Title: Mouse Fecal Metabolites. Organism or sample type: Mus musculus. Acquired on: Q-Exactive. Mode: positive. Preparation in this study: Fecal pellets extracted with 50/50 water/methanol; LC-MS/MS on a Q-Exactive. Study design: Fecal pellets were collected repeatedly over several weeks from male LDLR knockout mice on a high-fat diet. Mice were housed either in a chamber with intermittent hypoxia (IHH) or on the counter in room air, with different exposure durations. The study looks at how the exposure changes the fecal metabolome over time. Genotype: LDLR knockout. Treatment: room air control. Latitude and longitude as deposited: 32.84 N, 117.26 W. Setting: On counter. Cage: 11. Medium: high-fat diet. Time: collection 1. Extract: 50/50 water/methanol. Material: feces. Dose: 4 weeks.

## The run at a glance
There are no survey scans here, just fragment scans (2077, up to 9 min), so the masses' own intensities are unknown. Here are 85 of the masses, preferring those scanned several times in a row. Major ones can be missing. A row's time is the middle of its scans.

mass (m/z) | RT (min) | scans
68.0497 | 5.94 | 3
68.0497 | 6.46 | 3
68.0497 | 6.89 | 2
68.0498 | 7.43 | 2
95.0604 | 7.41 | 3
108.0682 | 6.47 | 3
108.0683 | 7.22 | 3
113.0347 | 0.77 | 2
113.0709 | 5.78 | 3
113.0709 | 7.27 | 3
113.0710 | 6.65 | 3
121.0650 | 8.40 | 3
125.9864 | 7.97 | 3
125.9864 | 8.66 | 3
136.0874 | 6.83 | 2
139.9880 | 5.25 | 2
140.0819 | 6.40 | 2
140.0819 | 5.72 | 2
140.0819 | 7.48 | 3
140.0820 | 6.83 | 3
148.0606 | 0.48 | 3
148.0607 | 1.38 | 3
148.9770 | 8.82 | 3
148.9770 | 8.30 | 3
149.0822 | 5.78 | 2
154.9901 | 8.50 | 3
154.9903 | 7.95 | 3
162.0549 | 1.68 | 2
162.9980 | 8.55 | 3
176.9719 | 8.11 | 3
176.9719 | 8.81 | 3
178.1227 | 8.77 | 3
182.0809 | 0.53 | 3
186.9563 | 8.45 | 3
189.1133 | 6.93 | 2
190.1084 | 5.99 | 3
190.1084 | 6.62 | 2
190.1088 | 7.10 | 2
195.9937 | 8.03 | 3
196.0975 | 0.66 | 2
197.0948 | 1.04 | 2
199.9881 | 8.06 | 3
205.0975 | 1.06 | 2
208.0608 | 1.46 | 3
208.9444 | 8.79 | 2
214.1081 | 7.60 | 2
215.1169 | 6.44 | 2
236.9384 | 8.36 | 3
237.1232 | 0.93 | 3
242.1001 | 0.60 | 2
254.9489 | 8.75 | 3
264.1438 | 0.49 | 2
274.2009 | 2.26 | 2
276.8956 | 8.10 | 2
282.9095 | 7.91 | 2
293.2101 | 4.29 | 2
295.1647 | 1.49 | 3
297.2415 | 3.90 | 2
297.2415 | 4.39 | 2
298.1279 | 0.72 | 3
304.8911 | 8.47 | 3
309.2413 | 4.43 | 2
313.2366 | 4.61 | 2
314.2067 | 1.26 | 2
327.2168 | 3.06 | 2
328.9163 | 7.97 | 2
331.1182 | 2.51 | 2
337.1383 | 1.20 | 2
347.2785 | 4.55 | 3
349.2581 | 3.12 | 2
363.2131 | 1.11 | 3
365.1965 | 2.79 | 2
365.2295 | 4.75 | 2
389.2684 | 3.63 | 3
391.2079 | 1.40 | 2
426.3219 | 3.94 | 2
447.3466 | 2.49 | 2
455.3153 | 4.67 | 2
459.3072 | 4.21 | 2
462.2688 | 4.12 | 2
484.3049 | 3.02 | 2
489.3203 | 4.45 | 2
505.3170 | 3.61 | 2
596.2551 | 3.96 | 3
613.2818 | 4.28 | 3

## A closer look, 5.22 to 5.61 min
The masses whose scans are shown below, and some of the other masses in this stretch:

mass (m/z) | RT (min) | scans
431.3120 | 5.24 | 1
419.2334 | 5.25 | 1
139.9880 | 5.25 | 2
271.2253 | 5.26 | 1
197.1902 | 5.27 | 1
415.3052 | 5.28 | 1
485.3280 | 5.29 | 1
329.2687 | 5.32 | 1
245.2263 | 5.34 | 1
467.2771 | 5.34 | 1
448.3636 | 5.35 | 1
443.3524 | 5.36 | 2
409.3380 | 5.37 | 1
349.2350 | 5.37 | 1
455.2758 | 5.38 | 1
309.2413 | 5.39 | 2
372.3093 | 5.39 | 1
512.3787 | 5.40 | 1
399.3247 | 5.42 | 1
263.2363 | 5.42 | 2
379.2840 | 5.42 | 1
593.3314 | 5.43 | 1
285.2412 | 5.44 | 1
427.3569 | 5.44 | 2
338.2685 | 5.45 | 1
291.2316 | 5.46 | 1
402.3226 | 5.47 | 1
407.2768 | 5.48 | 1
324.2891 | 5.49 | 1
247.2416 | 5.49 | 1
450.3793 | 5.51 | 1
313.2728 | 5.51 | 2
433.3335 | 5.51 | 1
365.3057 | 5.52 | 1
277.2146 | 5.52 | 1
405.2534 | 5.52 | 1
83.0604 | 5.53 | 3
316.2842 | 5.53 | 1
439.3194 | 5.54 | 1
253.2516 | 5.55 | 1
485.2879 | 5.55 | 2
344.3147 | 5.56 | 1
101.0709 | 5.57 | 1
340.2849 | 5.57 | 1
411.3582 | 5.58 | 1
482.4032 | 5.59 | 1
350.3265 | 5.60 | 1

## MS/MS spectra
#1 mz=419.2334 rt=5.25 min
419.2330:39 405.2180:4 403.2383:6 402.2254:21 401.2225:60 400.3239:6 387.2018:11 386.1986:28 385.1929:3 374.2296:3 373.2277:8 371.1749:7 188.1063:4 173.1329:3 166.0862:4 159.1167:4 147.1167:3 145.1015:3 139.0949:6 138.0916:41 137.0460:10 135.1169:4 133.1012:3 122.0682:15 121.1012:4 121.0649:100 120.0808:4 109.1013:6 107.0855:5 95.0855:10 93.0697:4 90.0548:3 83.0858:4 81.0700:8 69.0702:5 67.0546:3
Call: Level 4: C26H30N2O3 | [M+H]+.
Assigned peaks:
- 69.0702 C5H9+
- 81.0700 C6H9+
- 83.0858 C6H11+
- 93.0697 C7H9+
- 95.0855 C7H11+
- 107.0855 C8H11+
- 109.1013 C8H13+
- 121.0649 C8H9O+
- 121.1012 C9H13+
- 138.0916 C8H12NO+
- 188.1063 C12H14NO+
- 371.1749 C24H23N2O2+
- 373.2277 C25H29N2O+ loss of CH2O2
- 401.2225 C26H29N2O2+ loss of H2O
- 419.2330 precursor

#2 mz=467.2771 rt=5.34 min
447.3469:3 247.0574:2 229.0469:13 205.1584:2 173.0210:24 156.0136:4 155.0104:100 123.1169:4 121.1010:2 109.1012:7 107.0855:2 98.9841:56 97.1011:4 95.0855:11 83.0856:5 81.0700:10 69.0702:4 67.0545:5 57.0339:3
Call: Ion C22H44O8P+, likely [M+H]+ of C22H43O8P; structure open. Class: Glycerophospholipids.
Assigned peaks:
- 67.0545 C5H7+
- 69.0702 C5H9+
- 81.0700 C6H9+
- 83.0856 C6H11+
- 95.0855 C7H11+
- 97.1011 C7H13+
- 98.9841 H4O4P+
- 109.1012 C8H13+
- 155.0104 C3H8O5P+
- 173.0210 C3H10O6P+
- 229.0469 C6H14O7P+

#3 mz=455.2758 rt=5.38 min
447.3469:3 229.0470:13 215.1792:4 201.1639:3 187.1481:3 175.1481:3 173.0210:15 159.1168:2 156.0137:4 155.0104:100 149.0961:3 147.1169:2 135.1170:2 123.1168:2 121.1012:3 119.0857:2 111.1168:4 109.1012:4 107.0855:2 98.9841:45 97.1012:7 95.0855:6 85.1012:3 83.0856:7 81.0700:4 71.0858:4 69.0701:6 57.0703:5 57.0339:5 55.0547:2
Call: Ion C21H44O8P+, likely [M+H]+ of C21H43O8P; structure open. Class: Glycerophospholipids.
Assigned peaks:
- 57.0339 C3H5O+
- 57.0703 C4H9+
- 69.0701 C5H9+
- 71.0858 C5H11+
- 83.0856 C6H11+
- 95.0855 C7H11+
- 97.1012 C7H13+
- 98.9841 H4O4P+
- 109.1012 C8H13+
- 155.0104 C3H8O5P+
- 173.0210 C3H10O6P+
- 229.0470 C6H14O7P+

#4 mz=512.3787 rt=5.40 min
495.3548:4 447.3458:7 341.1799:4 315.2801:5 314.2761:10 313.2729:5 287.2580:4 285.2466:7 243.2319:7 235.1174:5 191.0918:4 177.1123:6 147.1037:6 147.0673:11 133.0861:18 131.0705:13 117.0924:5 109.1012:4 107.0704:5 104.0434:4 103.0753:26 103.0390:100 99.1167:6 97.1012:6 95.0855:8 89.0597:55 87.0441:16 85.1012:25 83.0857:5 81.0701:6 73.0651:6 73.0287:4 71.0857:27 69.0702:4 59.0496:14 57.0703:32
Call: Ion C25H54NO9+, likely [M+NH4]+ of C25H50O9; structure open. Class: Carboxylic acids and derivatives.
Ranked candidates for C25H50O9 [M+NH4]+:
- CCCCCCCCCCCOCCOCCOCCOCCOCCOCCOCC(=O)O 0.46
- CCCCCCCCCCOCCOCCOCCOCCOCCOCCOCC(=O)OC 0.03
- other 0.51
Assigned peaks:
- 57.0703 C4H9+
- 59.0496 C3H7O+
- 69.0702 C5H9+
- 71.0857 C5H11+
- 73.0651 C4H9O+
- 81.0701 C6H9+
- 83.0857 C6H11+
- 85.1012 C6H13+
- 87.0441 C4H7O2+
- 89.0597 C4H9O2+
- 95.0855 C7H11+
- 97.1012 C7H13+
- 99.1167 C7H15+
- 103.0390 C4H7O3+
- 103.0753 C5H11O2+
- 107.0704 C4H11O3+
- 117.0924 C6H13O2+
- 131.0705 C6H11O3+
- 133.0861 C6H13O3+
- 177.1123 C8H17O4+
- 191.0918 C8H15O5+
- 235.1174 C10H19O6+
- 243.2319 C15H31O2+
- 341.1799 C14H29O9+
- 495.3548 C25H51O9+ loss of NH3

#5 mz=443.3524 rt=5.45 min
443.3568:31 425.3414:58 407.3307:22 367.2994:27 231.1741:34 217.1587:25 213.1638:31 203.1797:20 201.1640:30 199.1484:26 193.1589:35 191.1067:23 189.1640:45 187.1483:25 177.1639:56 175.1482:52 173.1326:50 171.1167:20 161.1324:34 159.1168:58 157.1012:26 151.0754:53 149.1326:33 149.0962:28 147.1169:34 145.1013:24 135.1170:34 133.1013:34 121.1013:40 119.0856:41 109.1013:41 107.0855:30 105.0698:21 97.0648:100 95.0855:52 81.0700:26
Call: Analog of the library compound (C=C(C)C1CCC2(C(=O)O)CCC3(C)C(CCC4C5(C)CCC(=O)C(C)(C)C5C(O)CC43C)C12); mass difference -27.9949, -CO. 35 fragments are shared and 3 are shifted. Formula C29H46O3, [M+H]+. The scaffold is a hypothesis.
Assigned peaks:
- 81.0700 C6H9+
- 95.0855 C7H11+
- 105.0698 C8H9+
- 107.0855 C8H11+
- 109.1013 C8H13+
- 119.0856 C9H11+
- 121.1013 C9H13+
- 133.1013 C10H13+
- 135.1170 C10H15+
- 145.1013 C11H13+
- 147.1169 C11H15+
- 149.1326 C11H17+
- 157.1012 C12H13+
- 159.1168 C12H15+
- 161.1324 C12H17+
- 171.1167 C13H15+
- 173.1326 C13H17+
- 175.1482 C13H19+
- 177.1639 C13H21+
- 187.1483 C14H19+
- 189.1640 C14H21+
- 193.1589 C13H21O+
- 199.1484 C15H19+
- 201.1640 C15H21+
- 203.1797 C15H23+
- 213.1638 C16H21+
- 217.1587 C15H21O+
- 231.1741 C16H23O+
- 407.3307 C29H43O+ loss of 2 H2O
- 425.3414 C29H45O2+ loss of H2O
- 443.3568 precursor

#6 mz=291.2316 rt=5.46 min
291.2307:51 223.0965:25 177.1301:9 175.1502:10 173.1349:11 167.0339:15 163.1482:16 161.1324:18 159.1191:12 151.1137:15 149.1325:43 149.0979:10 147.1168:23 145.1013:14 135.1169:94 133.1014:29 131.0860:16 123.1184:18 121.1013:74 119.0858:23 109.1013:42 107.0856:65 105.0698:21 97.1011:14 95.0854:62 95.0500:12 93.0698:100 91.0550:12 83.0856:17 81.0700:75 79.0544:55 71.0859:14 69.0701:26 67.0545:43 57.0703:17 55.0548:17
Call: The ion is C19H31O2+. Class: Fatty Acyls.
Assigned peaks:
- 55.0548 C4H7+
- 57.0703 C4H9+
- 67.0545 C5H7+
- 69.0701 C5H9+
- 71.0859 C5H11+
- 79.0544 C6H7+
- 81.0700 C6H9+
- 83.0856 C6H11+
- 91.0550 C7H7+
- 93.0698 C7H9+
- 95.0500 C6H7O+
- 95.0854 C7H11+
- 97.1011 C7H13+
- 105.0698 C8H9+
- 107.0856 C8H11+
- 109.1013 C8H13+
- 119.0858 C9H11+
- 121.1013 C9H13+
- 131.0860 C10H11+
- 133.1014 C10H13+
- 135.1169 C10H15+
- 145.1013 C11H13+
- 147.1168 C11H15+
- 149.1325 C11H17+
- 161.1324 C12H17+
- 163.1482 C12H19+
- 291.2307 precursor

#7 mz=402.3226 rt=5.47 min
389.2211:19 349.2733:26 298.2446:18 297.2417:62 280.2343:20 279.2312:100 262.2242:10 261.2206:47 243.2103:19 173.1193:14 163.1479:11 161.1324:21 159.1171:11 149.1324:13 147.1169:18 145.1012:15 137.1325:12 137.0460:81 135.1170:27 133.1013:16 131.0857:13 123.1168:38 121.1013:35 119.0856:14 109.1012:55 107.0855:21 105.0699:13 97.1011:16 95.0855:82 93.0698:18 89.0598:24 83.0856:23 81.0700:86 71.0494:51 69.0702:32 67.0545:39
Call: Candidate ion formulas, none certain: C22H44NO5+, score 0.18. Low-mass fragments fit 161.1324 C12H17+, 159.1171 C12H15+, 149.1324 C11H17+, 147.1169 C11H15+, 145.1012 C11H13+, 137.1325 C10H17+, 135.1170 C10H15+, 133.1013 C10H13+, 131.0857 C10H11+, 123.1168 C9H15+, 121.1013 C9H13+, 119.0856 C9H11+, 109.1012 C8H13+, 107.0855 C8H11+, 105.0699 C8H9+, 97.1011 C7H13+, 95.0855 C7H11+, 93.0698 C7H9+, 89.0598 C4H9O2+, 83.0856 C6H11+, 81.0700 C6H9+, 69.0702 C5H9+, 67.0545 C5H7+.

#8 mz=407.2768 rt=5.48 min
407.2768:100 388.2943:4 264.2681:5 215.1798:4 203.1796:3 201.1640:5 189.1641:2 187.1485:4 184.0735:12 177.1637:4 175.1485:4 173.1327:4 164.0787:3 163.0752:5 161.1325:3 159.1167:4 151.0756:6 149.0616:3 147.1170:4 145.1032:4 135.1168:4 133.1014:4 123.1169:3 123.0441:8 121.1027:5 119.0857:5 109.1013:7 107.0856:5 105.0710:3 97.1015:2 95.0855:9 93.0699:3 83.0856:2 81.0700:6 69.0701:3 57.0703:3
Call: Low-mass fragments fit 173.1327 C13H17+, 161.1325 C12H17+, 159.1167 C12H15+, 147.1170 C11H15+, 135.1168 C10H15+, 133.1014 C10H13+, 123.1169 C9H15+, 119.0857 C9H11+, 109.1013 C8H13+, 107.0856 C8H11+, 105.0710 C8H9+, 97.1015 C7H13+, 95.0855 C7H11+, 93.0699 C7H9+, 83.0856 C6H11+, 81.0700 C6H9+, 69.0701 C5H9+, 57.0703 C4H9+.

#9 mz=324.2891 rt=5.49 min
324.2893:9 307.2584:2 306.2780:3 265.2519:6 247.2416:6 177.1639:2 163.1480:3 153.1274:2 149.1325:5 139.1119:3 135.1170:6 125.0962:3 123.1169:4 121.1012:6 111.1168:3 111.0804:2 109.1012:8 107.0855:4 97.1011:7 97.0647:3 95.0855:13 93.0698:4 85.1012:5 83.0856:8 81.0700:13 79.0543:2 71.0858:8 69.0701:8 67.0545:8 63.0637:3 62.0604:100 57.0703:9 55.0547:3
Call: [M+H]+ of NAE 18:2, C20H37NO2.
Assigned peaks:
- 57.0703 C4H9+
- 62.0604 C2H8NO+
- 67.0545 C5H7+
- 69.0701 C5H9+
- 71.0858 C5H11+
- 81.0700 C6H9+
- 83.0856 C6H11+
- 85.1012 C6H13+
- 93.0698 C7H9+
- 95.0855 C7H11+
- 97.1011 C7H13+
- 107.0855 C8H11+
- 109.1012 C8H13+
- 121.1012 C9H13+
- 135.1170 C10H15+
- 149.1325 C11H17+
- 247.2416 C18H31+ loss of C2H7NO2
- 265.2519 C18H33O+ loss of C2H5NO
- 324.2893 precursor

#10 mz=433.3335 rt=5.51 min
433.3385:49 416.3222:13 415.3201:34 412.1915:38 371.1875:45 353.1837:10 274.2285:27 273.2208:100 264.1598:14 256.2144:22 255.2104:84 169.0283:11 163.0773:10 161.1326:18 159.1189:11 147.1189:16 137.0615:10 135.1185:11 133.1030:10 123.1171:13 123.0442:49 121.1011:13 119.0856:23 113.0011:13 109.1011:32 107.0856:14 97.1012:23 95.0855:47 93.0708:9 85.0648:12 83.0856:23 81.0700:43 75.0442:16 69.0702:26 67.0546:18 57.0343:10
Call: Ion formula probably C27H45O4+.
Ranked candidates for C27H44O4 [M+H]+:
- CC1COC(C2(O)OC3CC4C5CCC6CC(O)CCC6(C)C5CCC4(C)C3C2C)C1 0.19
- Barbourgenin, CC1C2C(CC3C4CCC5CC(O)CCC5(C)C4CCC32C)OC12CCC(CO)CO2 0.05
- CC1COC2(OC3CC4C5CCC6CC(O)CCC6(C)C5CCC4(C)C3C2C)C1CO 0.05
- CC1COC2(OC3CC4C5CCC6CC(O)CCC6(C)C5CCC4(C)C3C2C)C(O)C1 0.03
- other 0.68
Assigned peaks:
- 57.0343 C3H5O+
- 67.0546 C5H7+
- 69.0702 C5H9+
- 75.0442 C3H7O2+
- 81.0700 C6H9+
- 83.0856 C6H11+
- 85.0648 C5H9O+
- 93.0708 C7H9+
- 95.0855 C7H11+
- 97.1012 C7H13+
- 107.0856 C8H11+
- 109.1011 C8H13+
- 119.0856 C9H11+
- 121.1011 C9H13+
- 123.0442 C7H7O2+
- 123.1171 C9H15+
- 161.1326 C12H17+
- 255.2104 C19H27+
- 273.2208 C19H29O+
- 415.3201 C27H43O3+ loss of H2O

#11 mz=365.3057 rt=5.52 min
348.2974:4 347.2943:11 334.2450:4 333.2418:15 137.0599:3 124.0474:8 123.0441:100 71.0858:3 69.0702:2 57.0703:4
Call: Ion C23H41O3+, likely [M+H]+ of C23H40O3; structure open.
Assigned peaks:
- 123.0441 C7H7O2+
- 347.2943 C23H39O2+ loss of H2O

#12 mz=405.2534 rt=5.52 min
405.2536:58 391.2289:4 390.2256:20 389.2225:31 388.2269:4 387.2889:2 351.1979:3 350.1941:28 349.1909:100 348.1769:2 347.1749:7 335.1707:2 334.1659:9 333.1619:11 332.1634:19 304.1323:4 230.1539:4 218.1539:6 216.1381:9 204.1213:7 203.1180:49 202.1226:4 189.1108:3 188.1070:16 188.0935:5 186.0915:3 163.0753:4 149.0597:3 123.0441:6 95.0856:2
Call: Ion C26H33N2O2+, likely [M+H]+ of C26H32N2O2; structure open. A better scan would help confirm this.
Assigned peaks:
- 123.0441 C7H7O2+
- 188.1070 C12H14NO+
- 202.1226 C13H16NO+
- 203.1180 C12H15N2O+
- 216.1381 C14H18NO+
- 218.1539 C14H20NO+
- 332.1634 C22H22NO2+ loss of C4H11N
- 333.1619 C21H21N2O2+ loss of C5H12
- 347.1749 C22H23N2O2+ loss of C4H10
- 349.1909 C22H25N2O2+ loss of C4H8
- 389.2225 C25H29N2O2+ loss of CH4
- 405.2536 precursor

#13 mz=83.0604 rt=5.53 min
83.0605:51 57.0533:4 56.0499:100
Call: Ion C4H7N2+, likely [M+H]+ of C4H6N2; structure open.
Ranked candidates for C4H6N2 [M+H]+:
- Fomepizole, Cc1cn[nH]c1 0.15
- 4-methylimidazole, Cc1cnc[nH]1 0.08
- 1-Methylimidazole, Cn1ccnc1 0.08
- 2-Methylimidazole, Cc1ncc[nH]1 0.04
- other 0.65
Assigned peaks:
- 56.0499 C3H6N+ loss of HCN
- 83.0605 precursor

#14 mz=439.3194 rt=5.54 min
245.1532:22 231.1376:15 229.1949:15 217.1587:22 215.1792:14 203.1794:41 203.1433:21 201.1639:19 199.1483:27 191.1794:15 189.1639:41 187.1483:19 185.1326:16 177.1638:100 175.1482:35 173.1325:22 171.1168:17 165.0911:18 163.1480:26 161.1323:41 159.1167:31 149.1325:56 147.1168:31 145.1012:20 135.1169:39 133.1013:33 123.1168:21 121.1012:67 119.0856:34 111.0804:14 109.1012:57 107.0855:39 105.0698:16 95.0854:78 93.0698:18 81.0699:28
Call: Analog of 3-Hydroxy-11-ursen-28,13-olide (CC1CCC23CCC4(C)C5(C)CCC6C(C)(C)C(O)CCC6(C)C5C=CC4(OC2=O)C3C1C); mass difference -16.0313, -CH4. (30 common, 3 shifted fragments) So [M+H]+ of C29H42O3. Treat the relationship as a lead only.
Assigned peaks:
- 81.0699 C6H9+
- 93.0698 C7H9+
- 95.0854 C7H11+
- 105.0698 C8H9+
- 107.0855 C8H11+
- 109.1012 C8H13+
- 111.0804 C7H11O+
- 119.0856 C9H11+
- 121.1012 C9H13+
- 123.1168 C9H15+
- 133.1013 C10H13+
- 135.1169 C10H15+
- 145.1012 C11H13+
- 147.1168 C11H15+
- 149.1325 C11H17+
- 159.1167 C12H15+
- 161.1323 C12H17+
- 163.1480 C12H19+
- 171.1168 C13H15+
- 173.1325 C13H17+
- 175.1482 C13H19+
- 177.1638 C13H21+
- 185.1326 C14H17+
- 187.1483 C14H19+
- 189.1639 C14H21+
- 191.1794 C14H23+
- 199.1483 C15H19+
- 201.1639 C15H21+
- 203.1794 C15H23+
- 215.1792 C16H23+
- 229.1949 C17H25+
- 231.1376 C15H19O2+

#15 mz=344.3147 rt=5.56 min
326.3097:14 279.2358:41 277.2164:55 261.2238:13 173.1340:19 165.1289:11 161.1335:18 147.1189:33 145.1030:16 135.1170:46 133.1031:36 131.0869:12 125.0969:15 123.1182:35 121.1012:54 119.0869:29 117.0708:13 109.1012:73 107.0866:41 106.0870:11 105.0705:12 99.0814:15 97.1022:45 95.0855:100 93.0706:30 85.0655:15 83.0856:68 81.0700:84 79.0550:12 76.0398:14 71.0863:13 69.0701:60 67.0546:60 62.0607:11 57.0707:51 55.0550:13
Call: Ion formula probably C20H42NO3+.
Assigned peaks:
- 55.0550 C4H7+
- 57.0707 C4H9+
- 67.0546 C5H7+
- 69.0701 C5H9+
- 71.0863 C5H11+
- 79.0550 C6H7+
- 81.0700 C6H9+
- 83.0856 C6H11+
- 85.0655 C5H9O+
- 93.0706 C7H9+
- 95.0855 C7H11+
- 97.1022 C7H13+
- 99.0814 C6H11O+
- 105.0705 C8H9+
- 107.0866 C8H11+
- 109.1012 C8H13+
- 117.0708 C9H9+
- 119.0869 C9H11+
- 121.1012 C9H13+
- 123.1182 C9H15+
- 125.0969 C8H13O+
- 131.0869 C10H11+
- 135.1170 C10H15+
- 161.1335 C12H17+
- 165.1289 C11H17O+
- 173.1340 C13H17+

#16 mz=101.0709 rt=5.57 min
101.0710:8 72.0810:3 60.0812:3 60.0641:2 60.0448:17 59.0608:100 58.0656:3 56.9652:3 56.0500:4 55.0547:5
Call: Ion C4H9N2O+, likely [M+H]+ of C4H8N2O; structure open. Class: Carboxylic acids and derivatives. A better scan would help confirm this.
Ranked candidates for C4H8N2O [M+H]+:
- CC(=O)N(C)C=N (in silico) 0.18
- other 0.82
Assigned peaks:
- 56.0500 C3H6N+ loss of CH3NO
- 59.0608 C2H7N2+ loss of C2H2O
- 60.0448 C2H6NO+ loss of C2H3N
- 101.0710 precursor

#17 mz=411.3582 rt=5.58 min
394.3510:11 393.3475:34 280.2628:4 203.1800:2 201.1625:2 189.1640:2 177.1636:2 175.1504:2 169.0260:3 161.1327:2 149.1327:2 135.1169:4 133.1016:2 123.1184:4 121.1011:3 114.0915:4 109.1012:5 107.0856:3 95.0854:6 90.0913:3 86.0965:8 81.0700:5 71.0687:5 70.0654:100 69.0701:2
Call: C24H47N2O3+ fits the precursor's mass; [M+H]+ of C24H46N2O3. Structure not assigned.
Assigned peaks:
- 70.0654 C4H8N+
- 81.0700 C6H9+
- 86.0965 C5H12N+
- 95.0854 C7H11+
- 109.1012 C8H13+
- 114.0915 C6H12NO+
- 280.2628 C18H34NO+
- 393.3475 C24H45N2O2+ loss of H2O

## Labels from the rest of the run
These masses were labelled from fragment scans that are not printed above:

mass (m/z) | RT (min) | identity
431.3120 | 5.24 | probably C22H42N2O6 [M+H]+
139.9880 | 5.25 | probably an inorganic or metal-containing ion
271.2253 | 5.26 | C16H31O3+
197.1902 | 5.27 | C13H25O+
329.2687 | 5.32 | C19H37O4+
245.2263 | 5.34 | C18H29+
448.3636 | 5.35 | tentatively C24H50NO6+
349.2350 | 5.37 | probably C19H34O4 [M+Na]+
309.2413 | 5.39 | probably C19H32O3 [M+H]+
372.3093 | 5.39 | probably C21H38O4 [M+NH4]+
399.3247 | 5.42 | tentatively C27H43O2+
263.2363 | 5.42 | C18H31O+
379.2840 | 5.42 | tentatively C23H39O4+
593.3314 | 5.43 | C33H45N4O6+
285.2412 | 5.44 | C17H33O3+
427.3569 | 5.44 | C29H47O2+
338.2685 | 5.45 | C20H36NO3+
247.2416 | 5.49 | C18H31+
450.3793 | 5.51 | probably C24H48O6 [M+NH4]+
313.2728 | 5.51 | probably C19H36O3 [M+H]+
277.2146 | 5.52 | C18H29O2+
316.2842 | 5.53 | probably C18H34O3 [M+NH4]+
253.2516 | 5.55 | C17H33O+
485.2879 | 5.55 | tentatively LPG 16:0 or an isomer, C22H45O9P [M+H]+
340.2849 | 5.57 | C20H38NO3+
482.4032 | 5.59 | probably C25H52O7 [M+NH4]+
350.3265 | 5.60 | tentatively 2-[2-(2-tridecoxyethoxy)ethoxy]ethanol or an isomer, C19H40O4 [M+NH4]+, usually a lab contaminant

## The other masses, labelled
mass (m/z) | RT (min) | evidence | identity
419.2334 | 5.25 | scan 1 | probably C26H30N2O3 [M+H]+
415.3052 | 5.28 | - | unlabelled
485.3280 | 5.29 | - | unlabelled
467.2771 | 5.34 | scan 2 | probably C22H43O8P [M+H]+
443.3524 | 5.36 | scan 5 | probably C29H46O3 [M+H]+
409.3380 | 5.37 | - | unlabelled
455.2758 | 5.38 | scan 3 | probably C21H43O8P [M+H]+
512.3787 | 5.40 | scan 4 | probably C25H50O9 [M+NH4]+
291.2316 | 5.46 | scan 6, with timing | probably [M+H-H2O]+ of the molecule that gives 309.2413 (C19H32O3)
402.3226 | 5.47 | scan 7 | unlabelled
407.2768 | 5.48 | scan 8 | unlabelled
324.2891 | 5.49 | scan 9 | NAE 18:2, C20H37NO2 [M+H]+
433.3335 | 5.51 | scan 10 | tentatively C27H45O4+
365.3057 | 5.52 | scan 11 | probably C23H40O3 [M+H]+
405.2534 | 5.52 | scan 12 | probably C26H32N2O2 [M+H]+
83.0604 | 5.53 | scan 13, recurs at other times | probably C4H6N2 [M+H]+ (perhaps background, or a peak's tail)
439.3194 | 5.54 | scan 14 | probably C29H42O3 [M+H]+
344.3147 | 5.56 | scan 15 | tentatively C20H42NO3+
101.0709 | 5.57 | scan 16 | probably C4H8N2O [M+H]+
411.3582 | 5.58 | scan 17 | probably C24H46N2O3 [M+H]+

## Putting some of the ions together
- At 5.39 min, 2 masses probably come from one molecule, C19H32O3: 309.2413 [M+H]+ and 291.2316 [M+H-H2O]+.